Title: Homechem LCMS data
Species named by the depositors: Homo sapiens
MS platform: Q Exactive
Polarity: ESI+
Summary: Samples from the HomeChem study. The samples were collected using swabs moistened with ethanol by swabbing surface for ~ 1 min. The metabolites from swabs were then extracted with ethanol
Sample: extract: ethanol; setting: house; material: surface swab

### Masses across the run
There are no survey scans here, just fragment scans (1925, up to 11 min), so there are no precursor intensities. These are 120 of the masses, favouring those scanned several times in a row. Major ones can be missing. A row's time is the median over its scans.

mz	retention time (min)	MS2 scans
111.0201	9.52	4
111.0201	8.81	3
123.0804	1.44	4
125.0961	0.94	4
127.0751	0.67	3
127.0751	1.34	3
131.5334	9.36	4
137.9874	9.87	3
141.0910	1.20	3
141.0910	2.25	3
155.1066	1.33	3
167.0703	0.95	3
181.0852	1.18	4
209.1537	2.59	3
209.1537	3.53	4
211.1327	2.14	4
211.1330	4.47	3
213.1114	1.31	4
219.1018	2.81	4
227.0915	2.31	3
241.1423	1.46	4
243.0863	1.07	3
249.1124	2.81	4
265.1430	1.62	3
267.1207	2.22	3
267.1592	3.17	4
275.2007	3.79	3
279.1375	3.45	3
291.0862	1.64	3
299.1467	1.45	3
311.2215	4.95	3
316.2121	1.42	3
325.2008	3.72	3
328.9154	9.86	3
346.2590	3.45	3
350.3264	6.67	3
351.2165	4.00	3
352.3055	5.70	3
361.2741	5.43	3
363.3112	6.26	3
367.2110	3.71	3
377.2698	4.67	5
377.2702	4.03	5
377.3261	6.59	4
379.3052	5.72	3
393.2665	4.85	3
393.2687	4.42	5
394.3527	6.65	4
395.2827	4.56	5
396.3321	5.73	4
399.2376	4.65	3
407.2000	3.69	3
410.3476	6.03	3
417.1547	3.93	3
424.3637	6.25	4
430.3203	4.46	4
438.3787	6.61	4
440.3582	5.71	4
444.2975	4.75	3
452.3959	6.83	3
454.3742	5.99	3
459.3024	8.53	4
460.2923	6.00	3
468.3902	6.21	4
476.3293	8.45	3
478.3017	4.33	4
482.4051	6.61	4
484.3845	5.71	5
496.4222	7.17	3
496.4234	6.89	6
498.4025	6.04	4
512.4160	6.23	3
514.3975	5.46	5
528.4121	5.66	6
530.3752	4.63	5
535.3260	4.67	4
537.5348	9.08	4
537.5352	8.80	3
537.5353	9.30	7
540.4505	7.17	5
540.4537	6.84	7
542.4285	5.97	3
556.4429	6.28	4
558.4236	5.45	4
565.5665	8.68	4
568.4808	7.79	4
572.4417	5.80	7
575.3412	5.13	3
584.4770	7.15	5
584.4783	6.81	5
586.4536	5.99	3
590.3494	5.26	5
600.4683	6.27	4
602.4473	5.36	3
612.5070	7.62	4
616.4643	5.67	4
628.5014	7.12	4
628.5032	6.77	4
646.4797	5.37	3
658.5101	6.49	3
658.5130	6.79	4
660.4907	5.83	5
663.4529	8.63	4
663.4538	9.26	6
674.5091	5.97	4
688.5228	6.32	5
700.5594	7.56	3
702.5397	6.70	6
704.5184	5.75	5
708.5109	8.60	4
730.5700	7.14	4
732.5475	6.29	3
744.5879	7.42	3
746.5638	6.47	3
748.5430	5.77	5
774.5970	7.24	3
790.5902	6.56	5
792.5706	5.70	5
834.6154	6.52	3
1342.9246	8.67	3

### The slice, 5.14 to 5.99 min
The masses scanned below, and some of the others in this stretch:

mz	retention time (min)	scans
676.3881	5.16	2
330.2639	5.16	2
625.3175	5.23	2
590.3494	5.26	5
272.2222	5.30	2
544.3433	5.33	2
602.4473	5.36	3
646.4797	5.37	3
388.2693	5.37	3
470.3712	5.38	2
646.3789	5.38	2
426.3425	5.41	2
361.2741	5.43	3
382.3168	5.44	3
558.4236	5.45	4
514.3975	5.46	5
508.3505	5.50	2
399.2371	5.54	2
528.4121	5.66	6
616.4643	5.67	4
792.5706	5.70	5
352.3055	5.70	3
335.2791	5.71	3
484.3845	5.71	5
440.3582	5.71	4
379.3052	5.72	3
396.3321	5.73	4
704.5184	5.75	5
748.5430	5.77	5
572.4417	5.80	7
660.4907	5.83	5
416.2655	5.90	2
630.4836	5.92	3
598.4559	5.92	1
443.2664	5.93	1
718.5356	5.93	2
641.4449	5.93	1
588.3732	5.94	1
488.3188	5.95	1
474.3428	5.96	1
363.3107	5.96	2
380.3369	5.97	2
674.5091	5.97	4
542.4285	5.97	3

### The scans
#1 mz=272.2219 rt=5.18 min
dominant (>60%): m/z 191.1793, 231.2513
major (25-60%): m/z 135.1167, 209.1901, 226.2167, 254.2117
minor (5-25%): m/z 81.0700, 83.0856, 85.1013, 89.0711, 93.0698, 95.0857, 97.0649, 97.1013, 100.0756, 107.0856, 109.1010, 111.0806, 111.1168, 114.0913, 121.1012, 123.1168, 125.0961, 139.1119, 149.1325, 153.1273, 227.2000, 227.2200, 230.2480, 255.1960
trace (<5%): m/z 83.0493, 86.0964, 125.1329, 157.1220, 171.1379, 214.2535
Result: The ion is C15H30NO3+.
Annotated peaks:
  255.1960 C15H27O3+ loss of NH3
  254.2117 C15H28NO2+ loss of H2O
  227.2000 C14H27O2+ loss of CH3NO
  226.2167 C14H28NO+ loss of CH2O2
  209.1901 C14H25O+ loss of CH5NO2
  191.1793 C14H23+
  153.1273 C10H17O+
  149.1325 C11H17+
  139.1119 C9H15O+
  135.1167 C10H15+
  125.0961 C8H13O+
  123.1168 C9H15+
  121.1012 C9H13+
  114.0913 C6H12NO+
  111.1168 C8H15+
  111.0806 C7H11O+
  109.1010 C8H13+
  107.0856 C8H11+
  100.0756 C5H10NO+
  97.1013 C7H13+
  97.0649 C6H9O+
  95.0857 C7H11+
  93.0698 C7H9+
  86.0964 C5H12N+
  85.1013 C6H13+
  83.0856 C6H11+
  81.0700 C6H9+

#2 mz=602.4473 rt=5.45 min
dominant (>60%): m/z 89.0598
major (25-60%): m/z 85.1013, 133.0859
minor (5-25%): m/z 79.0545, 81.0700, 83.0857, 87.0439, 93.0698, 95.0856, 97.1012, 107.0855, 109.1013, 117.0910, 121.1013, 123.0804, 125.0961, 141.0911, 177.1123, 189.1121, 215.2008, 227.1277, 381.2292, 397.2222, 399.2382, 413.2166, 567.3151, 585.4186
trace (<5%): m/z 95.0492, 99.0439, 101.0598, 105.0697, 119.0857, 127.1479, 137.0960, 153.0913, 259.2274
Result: Likely formula C29H60O11 ([M+NH4]+, ion C29H64NO11+). Likely class: Organooxygen compounds. This scan alone may not settle the call.
Ranked candidates for C29H60O11 [M+NH4]+:
  CCCCCCCCCOCCOCCOCCOCCOCCOCCOCCOCCOCCOCCO 0.17
  CCCCCCCC(C)OCCOCCOCCOCCOCCOCCOCCOCCOCCOCCO (in silico) 0.03
  none of these 0.80
Annotated peaks:
  585.4186 C29H61O11+ loss of NH3
  259.2274 C15H31O3+
  227.1277 C12H19O4+
  215.2008 C13H27O2+
  189.1121 C9H17O4+
  177.1123 C8H17O4+
  153.0913 C9H13O2+
  141.0911 C8H13O2+
  137.0960 C9H13O+
  133.0859 C6H13O3+
  127.1479 C9H19+
  125.0961 C8H13O+
  123.0804 C8H11O+
  121.1013 C9H13+
  117.0910 C6H13O2+
  109.1013 C8H13+
  107.0855 C8H11+
  105.0697 C8H9+
  99.0439 C5H7O2+
  97.1012 C7H13+
  95.0856 C7H11+
  95.0492 C6H7O+
  93.0698 C7H9+
  89.0598 C4H9O2+
  87.0439 C4H7O2+
  85.1013 C6H13+
  83.0857 C6H11+
  81.0700 C6H9+
  79.0545 C6H7+

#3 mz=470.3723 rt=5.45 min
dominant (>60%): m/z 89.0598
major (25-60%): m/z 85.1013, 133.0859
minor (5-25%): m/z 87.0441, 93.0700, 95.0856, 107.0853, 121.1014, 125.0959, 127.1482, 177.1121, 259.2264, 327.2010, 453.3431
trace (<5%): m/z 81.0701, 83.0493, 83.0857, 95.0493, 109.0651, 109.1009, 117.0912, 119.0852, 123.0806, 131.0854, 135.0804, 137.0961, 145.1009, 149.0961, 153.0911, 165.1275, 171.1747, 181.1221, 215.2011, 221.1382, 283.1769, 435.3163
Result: Small ions: 133.0859 C6H13O3+, 127.1482 C9H19+, 125.0959 C8H13O+, 121.1014 C9H13+, 107.0853 C8H11+, 95.0856 C7H11+, 93.0700 C7H9+, 89.0598 C4H9O2+, 87.0441 C4H7O2+, 85.1013 C6H13+. Often a marker: 133.0859 (polyethylene glycol unit), 89.0598 (polyethylene glycol unit); isomers are possible. No formula scored well. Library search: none.

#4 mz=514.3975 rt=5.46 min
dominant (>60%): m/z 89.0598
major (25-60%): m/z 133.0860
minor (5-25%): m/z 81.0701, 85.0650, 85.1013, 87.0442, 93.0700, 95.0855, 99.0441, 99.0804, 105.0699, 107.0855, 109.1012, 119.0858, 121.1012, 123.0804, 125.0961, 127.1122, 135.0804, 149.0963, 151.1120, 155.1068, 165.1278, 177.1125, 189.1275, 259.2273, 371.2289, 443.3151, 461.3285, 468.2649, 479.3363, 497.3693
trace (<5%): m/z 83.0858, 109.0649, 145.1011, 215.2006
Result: Likely formula C25H52O9 ([M+NH4]+, ion C25H56NO9+).
Ranked candidates for C25H52O9 [M+NH4]+:
  CCCCCCCCCOCCOCCOCCOCCOCCOCCOCCOCCO 0.38
  none of these 0.62
Annotated peaks:
  497.3693 C25H53O9+ loss of NH3
  371.2289 C16H35O9+
  259.2273 C15H31O3+
  215.2006 C13H27O2+
  189.1275 C13H17O+
  177.1125 C8H17O4+
  165.1278 C11H17O+
  155.1068 C9H15O2+
  151.1120 C10H15O+
  149.0963 C10H13O+
  145.1011 C11H13+
  135.0804 C9H11O+
  133.0860 C6H13O3+
  127.1122 C8H15O+
  125.0961 C8H13O+
  123.0804 C8H11O+
  121.1012 C9H13+
  119.0858 C9H11+
  109.1012 C8H13+
  109.0649 C7H9O+
  107.0855 C8H11+
  105.0699 C8H9+
  99.0804 C6H11O+
  99.0441 C5H7O2+
  95.0855 C7H11+
  93.0700 C7H9+
  89.0598 C4H9O2+
  87.0442 C4H7O2+
  85.1013 C6H13+
  85.0650 C5H9O+
  83.0858 C6H11+
  81.0701 C6H9+

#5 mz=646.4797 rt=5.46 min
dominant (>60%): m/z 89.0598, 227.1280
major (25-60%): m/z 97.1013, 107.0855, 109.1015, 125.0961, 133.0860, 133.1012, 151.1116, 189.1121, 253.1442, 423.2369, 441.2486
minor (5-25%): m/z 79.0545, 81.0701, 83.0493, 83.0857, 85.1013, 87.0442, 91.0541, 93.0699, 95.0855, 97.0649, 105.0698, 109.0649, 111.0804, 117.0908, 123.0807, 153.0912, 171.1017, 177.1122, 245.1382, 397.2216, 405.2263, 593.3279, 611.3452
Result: Formula candidates: C35H69NO7P+, score 0.50. The first would be C35H68NO7P as [M+H]+. Assuming C35H69NO7P+: fragments: 253.1442 C14H21O4+, 227.1280 C12H19O4+, 189.1121 C9H17O4+, 171.1017 C9H15O3+, 153.0912 C9H13O2+, 151.1116 C10H15O+, 133.1012 C10H13+, 125.0961 C8H13O+, 123.0807 C8H11O+, 117.0908 C6H13O2+, 111.0804 C7H11O+, 109.1015 C8H13+, 109.0649 C7H9O+, 107.0855 C8H11+, 105.0698 C8H9+, 97.1013 C7H13+, 97.0649 C6H9O+, 95.0855 C7H11+, 93.0699 C7H9+, 91.0541 C7H7+, 87.0442 C4H7O2+, 85.1013 C6H13+, 83.0857 C6H11+, 83.0493 C5H7O+, 81.0701 C6H9+, 79.0545 C6H7+. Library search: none.

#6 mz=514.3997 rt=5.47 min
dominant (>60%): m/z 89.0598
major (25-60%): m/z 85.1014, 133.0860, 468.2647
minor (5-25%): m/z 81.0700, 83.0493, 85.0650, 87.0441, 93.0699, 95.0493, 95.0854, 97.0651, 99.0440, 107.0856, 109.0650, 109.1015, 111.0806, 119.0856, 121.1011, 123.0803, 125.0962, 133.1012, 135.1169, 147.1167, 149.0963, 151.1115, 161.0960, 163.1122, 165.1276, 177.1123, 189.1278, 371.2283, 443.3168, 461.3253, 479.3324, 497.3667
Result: Small ions: 165.1276 C11H17O+, 163.1122 C11H15O+, 151.1115 C10H15O+, 149.0963 C10H13O+, 147.1167 C11H15+, 135.1169 C10H15+, 133.1012 C10H13+, 133.0860 C6H13O3+, 125.0962 C8H13O+, 123.0803 C8H11O+, 121.1011 C9H13+, 119.0856 C9H11+, 111.0806 C7H11O+, 109.1015 C8H13+, 109.0650 C7H9O+, 107.0856 C8H11+, 99.0440 C5H7O2+, 97.0651 C6H9O+, 95.0854 C7H11+, 95.0493 C6H7O+, 93.0699 C7H9+, 89.0598 C4H9O2+, 87.0441 C4H7O2+, 85.1014 C6H13+, 85.0650 C5H9O+, 83.0493 C5H7O+, 81.0700 C6H9+. Often a marker: 133.0860 (polyethylene glycol unit), 89.0598 (polyethylene glycol unit); isomers are possible. No formula scored well. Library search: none.

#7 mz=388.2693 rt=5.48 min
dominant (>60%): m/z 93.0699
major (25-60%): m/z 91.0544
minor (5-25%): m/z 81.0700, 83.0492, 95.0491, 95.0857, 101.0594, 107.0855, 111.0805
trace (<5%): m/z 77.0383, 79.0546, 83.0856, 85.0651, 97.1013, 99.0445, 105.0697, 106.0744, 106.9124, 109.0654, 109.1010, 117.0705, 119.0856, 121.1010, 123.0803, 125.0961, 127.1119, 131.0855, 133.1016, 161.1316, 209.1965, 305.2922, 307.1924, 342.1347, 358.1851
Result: Best ion formula, uncertain: C20H38NO6+.
Annotated peaks:
  133.1016 C10H13+
  119.0856 C9H11+
  111.0805 C7H11O+
  107.0855 C8H11+
  101.0594 C5H9O2+
  97.1013 C7H13+
  95.0857 C7H11+
  95.0491 C6H7O+
  93.0699 C7H9+
  91.0544 C7H7+
  83.0492 C5H7O+
  81.0700 C6H9+
  79.0546 C6H7+

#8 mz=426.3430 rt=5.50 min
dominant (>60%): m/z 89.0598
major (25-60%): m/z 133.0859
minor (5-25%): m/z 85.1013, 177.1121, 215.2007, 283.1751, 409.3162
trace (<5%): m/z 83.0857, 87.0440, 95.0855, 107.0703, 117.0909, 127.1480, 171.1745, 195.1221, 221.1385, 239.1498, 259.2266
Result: Tentatively CCCCCCCCCOCCOCCOCCOCCOCCOCCO (C21H44O7, [M+NH4]+). Likely class: Organooxygen compounds.
Ranked candidates for C21H44O7 [M+NH4]+:
  CCCCCCCCCOCCOCCOCCOCCOCCOCCO 0.66
  none of these 0.34
Annotated peaks:
  409.3162 C21H45O7+ loss of NH3
  283.1751 C12H27O7+
  215.2007 C13H27O2+
  177.1121 C8H17O4+
  133.0859 C6H13O3+
  89.0598 C4H9O2+
  85.1013 C6H13+

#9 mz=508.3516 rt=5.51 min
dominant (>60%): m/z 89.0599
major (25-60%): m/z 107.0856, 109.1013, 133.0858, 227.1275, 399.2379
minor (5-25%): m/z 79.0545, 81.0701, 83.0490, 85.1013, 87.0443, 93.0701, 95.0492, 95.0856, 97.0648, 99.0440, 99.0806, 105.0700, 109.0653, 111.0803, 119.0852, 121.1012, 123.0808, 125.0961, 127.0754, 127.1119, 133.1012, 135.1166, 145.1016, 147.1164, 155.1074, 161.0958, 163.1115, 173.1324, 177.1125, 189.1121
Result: Small ions: 173.1324 C13H17+, 163.1115 C11H15O+, 147.1164 C11H15+, 145.1016 C11H13+, 135.1166 C10H15+, 133.1012 C10H13+, 133.0858 C6H13O3+, 127.1119 C8H15O+, 127.0754 C7H11O2+, 125.0961 C8H13O+, 123.0808 C8H11O+, 121.1012 C9H13+, 119.0852 C9H11+, 111.0803 C7H11O+, 109.1013 C8H13+, 109.0653 C7H9O+, 107.0856 C8H11+, 105.0700 C8H9+, 99.0806 C6H11O+, 99.0440 C5H7O2+, 97.0648 C6H9O+, 95.0856 C7H11+, 95.0492 C6H7O+, 93.0701 C7H9+, 89.0599 C4H9O2+, 87.0443 C4H7O2+, 85.1013 C6H13+, 83.0490 C5H7O+, 81.0701 C6H9+, 79.0545 C6H7+. Often a marker: 133.0858 (polyethylene glycol unit), 89.0599 (polyethylene glycol unit); isomers are possible. No formula scored well. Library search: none.

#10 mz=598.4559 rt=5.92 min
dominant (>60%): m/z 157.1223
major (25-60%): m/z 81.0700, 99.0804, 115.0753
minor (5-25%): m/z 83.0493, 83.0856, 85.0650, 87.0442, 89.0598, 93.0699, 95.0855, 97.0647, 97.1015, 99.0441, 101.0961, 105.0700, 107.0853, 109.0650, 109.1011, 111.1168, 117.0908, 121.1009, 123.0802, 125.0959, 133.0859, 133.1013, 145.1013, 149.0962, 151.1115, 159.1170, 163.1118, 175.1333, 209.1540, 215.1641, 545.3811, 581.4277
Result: Likely formula C30H60O10 ([M+NH4]+, ion C30H64NO10+).
Ranked candidates for C30H60O10 [M+NH4]+:
  C=CCOCC(C)OCC(C)OCC(C)OCC(C)OCC(C)OCC(C)OCC(C)OCC(C)OCC(C)O (in silico) 0.09
  1,5,9,13,17,21,25,29,33,37-decaoxacyclotetracontane, C1COCCCOCCCOCCCOCCCOCCCOCCCOCCCOCCCOCCCOC1 0.05
  C=CCOC(C)COC(C)COC(C)COC(C)COC(C)COC(C)COC(C)COC(C)COC(C)CO (in silico) 0.03
  none of these 0.83
Annotated peaks:
  581.4277 C30H61O10+ loss of NH3
  215.1641 C12H23O3+
  209.1540 C13H21O2+
  175.1333 C9H19O3+
  163.1118 C11H15O+
  159.1170 C12H15+
  157.1223 C9H17O2+
  151.1115 C10H15O+
  149.0962 C10H13O+
  145.1013 C11H13+
  133.1013 C10H13+
  133.0859 C6H13O3+
  125.0959 C8H13O+
  123.0802 C8H11O+
  121.1009 C9H13+
  117.0908 C6H13O2+
  115.0753 C6H11O2+
  111.1168 C8H15+
  109.1011 C8H13+
  109.0650 C7H9O+
  107.0853 C8H11+
  105.0700 C8H9+
  101.0961 C6H13O+
  99.0804 C6H11O+
  99.0441 C5H7O2+
  97.1015 C7H13+
  97.0647 C6H9O+
  95.0855 C7H11+
  93.0699 C7H9+
  89.0598 C4H9O2+
  87.0442 C4H7O2+
  85.0650 C5H9O+
  83.0856 C6H11+
  83.0493 C5H7O+
  81.0700 C6H9+

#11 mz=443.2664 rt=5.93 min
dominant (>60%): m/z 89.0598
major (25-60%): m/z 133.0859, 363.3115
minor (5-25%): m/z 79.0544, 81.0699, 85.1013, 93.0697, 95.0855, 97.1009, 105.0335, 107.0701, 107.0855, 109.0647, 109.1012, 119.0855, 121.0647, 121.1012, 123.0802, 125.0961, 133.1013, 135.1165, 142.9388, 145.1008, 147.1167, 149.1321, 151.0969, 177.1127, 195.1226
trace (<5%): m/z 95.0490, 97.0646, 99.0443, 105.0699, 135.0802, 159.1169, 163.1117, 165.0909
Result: Best ion formula, uncertain: C20H43O8S+.
Ranked candidates for C20H42O8S [M+H]+:
  CCCCCCCCCCCCOCCOCCOCCOCCOS(=O)(=O)O 0.38
  none of these 0.62
Annotated peaks:
  363.3115 C20H43O5+ loss of SO3
  195.1226 C8H19O5+
  177.1127 C8H17O4+
  165.0909 C10H13O2+
  163.1117 C11H15O+
  159.1169 C12H15+
  151.0969 C6H15O4+
  149.1321 C11H17+
  147.1167 C11H15+
  145.1008 C11H13+
  135.1165 C10H15+
  135.0802 C9H11O+
  133.1013 C10H13+
  133.0859 C6H13O3+
  125.0961 C8H13O+
  123.0802 C8H11O+
  121.1012 C9H13+
  121.0647 C8H9O+
  119.0855 C9H11+
  109.1012 C8H13+
  109.0647 C7H9O+
  107.0855 C8H11+
  107.0701 C4H11O3+
  105.0699 C8H9+
  105.0335 C7H5O+
  99.0443 C5H7O2+
  97.1009 C7H13+
  95.0855 C7H11+
  95.0490 C6H7O+
  93.0697 C7H9+
  89.0598 C4H9O2+
  85.1013 C6H13+
  81.0699 C6H9+
  79.0544 C6H7+

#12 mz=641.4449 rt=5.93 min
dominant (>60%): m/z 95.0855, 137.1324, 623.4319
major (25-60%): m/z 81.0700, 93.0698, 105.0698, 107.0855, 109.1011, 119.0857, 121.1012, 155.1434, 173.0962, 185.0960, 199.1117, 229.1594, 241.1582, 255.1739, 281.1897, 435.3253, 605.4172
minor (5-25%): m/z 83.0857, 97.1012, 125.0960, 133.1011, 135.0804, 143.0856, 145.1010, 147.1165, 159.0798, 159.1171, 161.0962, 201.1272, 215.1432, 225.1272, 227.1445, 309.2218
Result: Small ions: 159.1171 C12H15+, 155.1434 C10H19O+, 147.1165 C11H15+, 145.1010 C11H13+, 143.0856 C11H11+, 137.1324 C10H17+, 135.0804 C9H11O+, 133.1011 C10H13+, 125.0960 C8H13O+, 121.1012 C9H13+, 119.0857 C9H11+, 109.1011 C8H13+, 107.0855 C8H11+, 105.0698 C8H9+, 97.1012 C7H13+, 95.0855 C7H11+, 93.0698 C7H9+, 83.0857 C6H11+, 81.0700 C6H9+. Formula candidates: C38H62N2O4P+, score 0.16. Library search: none.

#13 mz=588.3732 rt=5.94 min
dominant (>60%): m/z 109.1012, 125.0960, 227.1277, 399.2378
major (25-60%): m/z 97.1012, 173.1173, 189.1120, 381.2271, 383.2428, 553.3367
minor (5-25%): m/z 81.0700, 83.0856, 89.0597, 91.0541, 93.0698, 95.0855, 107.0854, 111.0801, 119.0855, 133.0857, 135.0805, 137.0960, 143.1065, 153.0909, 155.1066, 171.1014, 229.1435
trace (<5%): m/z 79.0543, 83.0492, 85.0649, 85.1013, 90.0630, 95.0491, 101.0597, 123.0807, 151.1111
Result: Best ion formula, uncertain: C30H54NO10+.
Annotated peaks:
  553.3367 C30H49O9+ loss of H2O + NH3
  399.2378 C21H35O7+
  383.2428 C21H35O6+
  381.2271 C21H33O6+
  229.1435 C12H21O4+
  227.1277 C12H19O4+
  189.1120 C9H17O4+
  173.1173 C9H17O3+
  171.1014 C9H15O3+
  155.1066 C9H15O2+
  153.0909 C9H13O2+
  143.1065 C8H15O2+
  137.0960 C9H13O+
  135.0805 C9H11O+
  133.0857 C6H13O3+
  125.0960 C8H13O+
  119.0855 C9H11+
  111.0801 C7H11O+
  109.1012 C8H13+
  107.0854 C8H11+
  97.1012 C7H13+
  95.0855 C7H11+
  93.0698 C7H9+
  91.0541 C7H7+
  89.0597 C4H9O2+
  85.1013 C6H13+
  85.0649 C5H9O+
  83.0856 C6H11+
  81.0700 C6H9+
  79.0543 C6H7+

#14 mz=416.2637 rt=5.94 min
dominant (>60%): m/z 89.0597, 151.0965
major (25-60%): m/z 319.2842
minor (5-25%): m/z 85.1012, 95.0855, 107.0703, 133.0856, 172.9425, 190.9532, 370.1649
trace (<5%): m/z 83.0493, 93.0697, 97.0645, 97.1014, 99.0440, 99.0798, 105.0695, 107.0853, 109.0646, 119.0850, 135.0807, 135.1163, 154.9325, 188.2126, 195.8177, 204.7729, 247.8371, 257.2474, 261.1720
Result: Small ions: 151.0965 C6H15O4+, 107.0703 C4H11O3+, 95.0855 C7H11+, 89.0597 C4H9O2+, 85.1012 C6H13+. Often a marker: 89.0597 (polyethylene glycol unit); isomers are possible. No formula scored well. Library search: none.

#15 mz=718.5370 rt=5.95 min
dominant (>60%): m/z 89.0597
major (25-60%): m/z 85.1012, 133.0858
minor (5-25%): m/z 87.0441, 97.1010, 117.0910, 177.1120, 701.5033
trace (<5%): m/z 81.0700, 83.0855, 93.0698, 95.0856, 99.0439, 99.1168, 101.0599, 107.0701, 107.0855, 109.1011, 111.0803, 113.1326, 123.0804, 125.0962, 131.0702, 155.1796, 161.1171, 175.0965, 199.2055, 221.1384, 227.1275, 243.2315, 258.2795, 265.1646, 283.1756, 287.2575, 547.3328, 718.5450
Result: Formula candidates: C39H77NO8P+, score 0.85. The first would be C39H76NO8P as [M+H]+. Assuming C39H77NO8P+: peaks explained: 117.0910 C6H13O2+, 101.0599 C5H9O2+, 99.1168 C7H15+, 97.1010 C7H13+, 87.0441 C4H7O2+, 85.1012 C6H13+, 83.0855 C6H11+. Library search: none.

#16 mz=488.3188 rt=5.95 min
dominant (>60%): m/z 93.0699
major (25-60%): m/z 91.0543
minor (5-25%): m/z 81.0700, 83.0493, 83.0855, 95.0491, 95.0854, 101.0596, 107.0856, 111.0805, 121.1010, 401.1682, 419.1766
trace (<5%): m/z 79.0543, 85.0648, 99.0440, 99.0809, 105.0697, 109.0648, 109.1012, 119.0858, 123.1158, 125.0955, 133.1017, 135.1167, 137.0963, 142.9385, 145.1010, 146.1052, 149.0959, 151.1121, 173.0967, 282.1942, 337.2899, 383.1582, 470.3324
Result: Small ions: 121.1010 C9H13+, 111.0805 C7H11O+, 107.0856 C8H11+, 101.0596 C5H9O2+, 95.0854 C7H11+, 95.0491 C6H7O+, 93.0699 C7H9+, 91.0543 C7H7+, 83.0855 C6H11+, 83.0493 C5H7O+, 81.0700 C6H9+. Often a marker: 91.0543 (benzyl or tropylium); isomers are possible. Formula candidates: C29H46NO3S+, score 0.30. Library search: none.

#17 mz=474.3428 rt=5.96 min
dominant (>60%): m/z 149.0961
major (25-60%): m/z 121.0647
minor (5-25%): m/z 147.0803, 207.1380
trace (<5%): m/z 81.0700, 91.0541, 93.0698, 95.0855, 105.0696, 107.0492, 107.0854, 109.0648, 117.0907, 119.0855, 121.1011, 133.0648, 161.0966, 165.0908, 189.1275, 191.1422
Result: Formula candidates: C25H48NO7+, score 0.85. Assuming C25H48NO7+: peaks explained: 207.1380 C13H19O2+, 149.0961 C10H13O+, 147.0803 C10H11O+, 121.0647 C8H9O+. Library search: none.

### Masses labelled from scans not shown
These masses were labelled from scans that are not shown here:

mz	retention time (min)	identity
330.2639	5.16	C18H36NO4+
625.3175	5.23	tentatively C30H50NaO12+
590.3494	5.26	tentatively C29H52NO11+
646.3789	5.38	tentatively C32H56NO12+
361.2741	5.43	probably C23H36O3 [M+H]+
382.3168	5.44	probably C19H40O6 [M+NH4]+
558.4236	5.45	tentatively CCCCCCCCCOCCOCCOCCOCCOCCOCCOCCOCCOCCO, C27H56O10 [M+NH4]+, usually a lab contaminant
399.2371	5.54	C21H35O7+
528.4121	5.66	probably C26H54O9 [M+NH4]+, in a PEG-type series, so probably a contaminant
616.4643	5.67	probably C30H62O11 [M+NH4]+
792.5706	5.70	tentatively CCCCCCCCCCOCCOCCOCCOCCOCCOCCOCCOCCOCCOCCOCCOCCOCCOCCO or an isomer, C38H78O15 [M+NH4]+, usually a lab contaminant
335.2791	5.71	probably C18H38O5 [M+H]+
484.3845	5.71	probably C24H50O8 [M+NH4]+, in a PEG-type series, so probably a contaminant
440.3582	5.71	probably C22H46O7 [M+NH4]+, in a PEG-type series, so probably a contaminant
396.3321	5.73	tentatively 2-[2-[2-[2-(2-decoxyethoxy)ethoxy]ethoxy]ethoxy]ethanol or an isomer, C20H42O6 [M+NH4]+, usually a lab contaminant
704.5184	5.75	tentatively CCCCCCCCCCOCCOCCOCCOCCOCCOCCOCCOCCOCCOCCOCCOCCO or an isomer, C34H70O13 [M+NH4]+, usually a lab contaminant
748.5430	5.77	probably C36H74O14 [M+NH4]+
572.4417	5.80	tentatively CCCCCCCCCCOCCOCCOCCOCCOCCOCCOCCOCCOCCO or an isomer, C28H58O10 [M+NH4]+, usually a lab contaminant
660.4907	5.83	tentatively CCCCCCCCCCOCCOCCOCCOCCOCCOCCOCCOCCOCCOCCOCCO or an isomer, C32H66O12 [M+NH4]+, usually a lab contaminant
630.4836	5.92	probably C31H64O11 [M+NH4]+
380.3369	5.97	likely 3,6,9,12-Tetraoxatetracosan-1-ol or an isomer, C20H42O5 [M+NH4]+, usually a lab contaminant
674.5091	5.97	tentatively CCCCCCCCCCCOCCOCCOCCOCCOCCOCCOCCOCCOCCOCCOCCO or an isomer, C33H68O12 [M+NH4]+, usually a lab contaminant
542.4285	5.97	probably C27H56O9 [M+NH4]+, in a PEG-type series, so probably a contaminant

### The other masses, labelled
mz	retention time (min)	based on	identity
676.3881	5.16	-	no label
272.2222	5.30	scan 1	C15H30NO3+
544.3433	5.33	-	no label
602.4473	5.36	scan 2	probably C29H60O11 [M+NH4]+
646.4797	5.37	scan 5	no label
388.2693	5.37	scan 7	tentatively C20H38NO6+
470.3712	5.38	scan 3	no label
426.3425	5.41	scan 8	tentatively CCCCCCCCCOCCOCCOCCOCCOCCOCCO, C21H44O7 [M+NH4]+, usually a lab contaminant
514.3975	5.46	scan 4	probably C25H52O9 [M+NH4]+
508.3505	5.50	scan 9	no label
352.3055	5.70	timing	probably [M+NH4]+ of the molecule that gives 335.2791 (C18H38O5)
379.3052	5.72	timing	probably [M+H]+ of the molecule that gives 396.3321 (C20H42O6), usually a lab contaminant
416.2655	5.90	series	likely an ethoxylated polymer, in a series 44.026 Da apart in neutral mass
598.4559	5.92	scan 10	probably C30H60O10 [M+NH4]+
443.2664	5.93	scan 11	tentatively C20H43O8S+
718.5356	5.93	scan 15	no label
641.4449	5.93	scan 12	no label
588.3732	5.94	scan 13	tentatively C30H54NO10+
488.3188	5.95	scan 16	no label
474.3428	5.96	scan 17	no label
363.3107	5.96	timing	probably [M+H]+ of the molecule that gives 380.3369 (likely 3,6,9,12-Tetraoxatetracosan-1-ol or an isomer), usually a lab contaminant

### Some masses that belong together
- At 5.71 min, 2 masses probably come from one molecule, C18H38O5: 335.2791 [M+H]+ and 352.3055 [M+NH4]+.
- At 5.73 min, 2 masses probably come from one molecule, tentatively 2-[2-[2-[2-(2-decoxyethoxy)ethoxy]ethoxy]ethoxy]ethanol or an isomer (C20H42O6), usually a lab contaminant: 396.3321 [M+NH4]+ and 379.3052 [M+H]+.
- At 5.97 min, 2 masses probably come from one molecule, likely 3,6,9,12-Tetraoxatetracosan-1-ol or an isomer (C20H42O5), usually a lab contaminant: 380.3369 [M+NH4]+ and 363.3107 [M+H]+.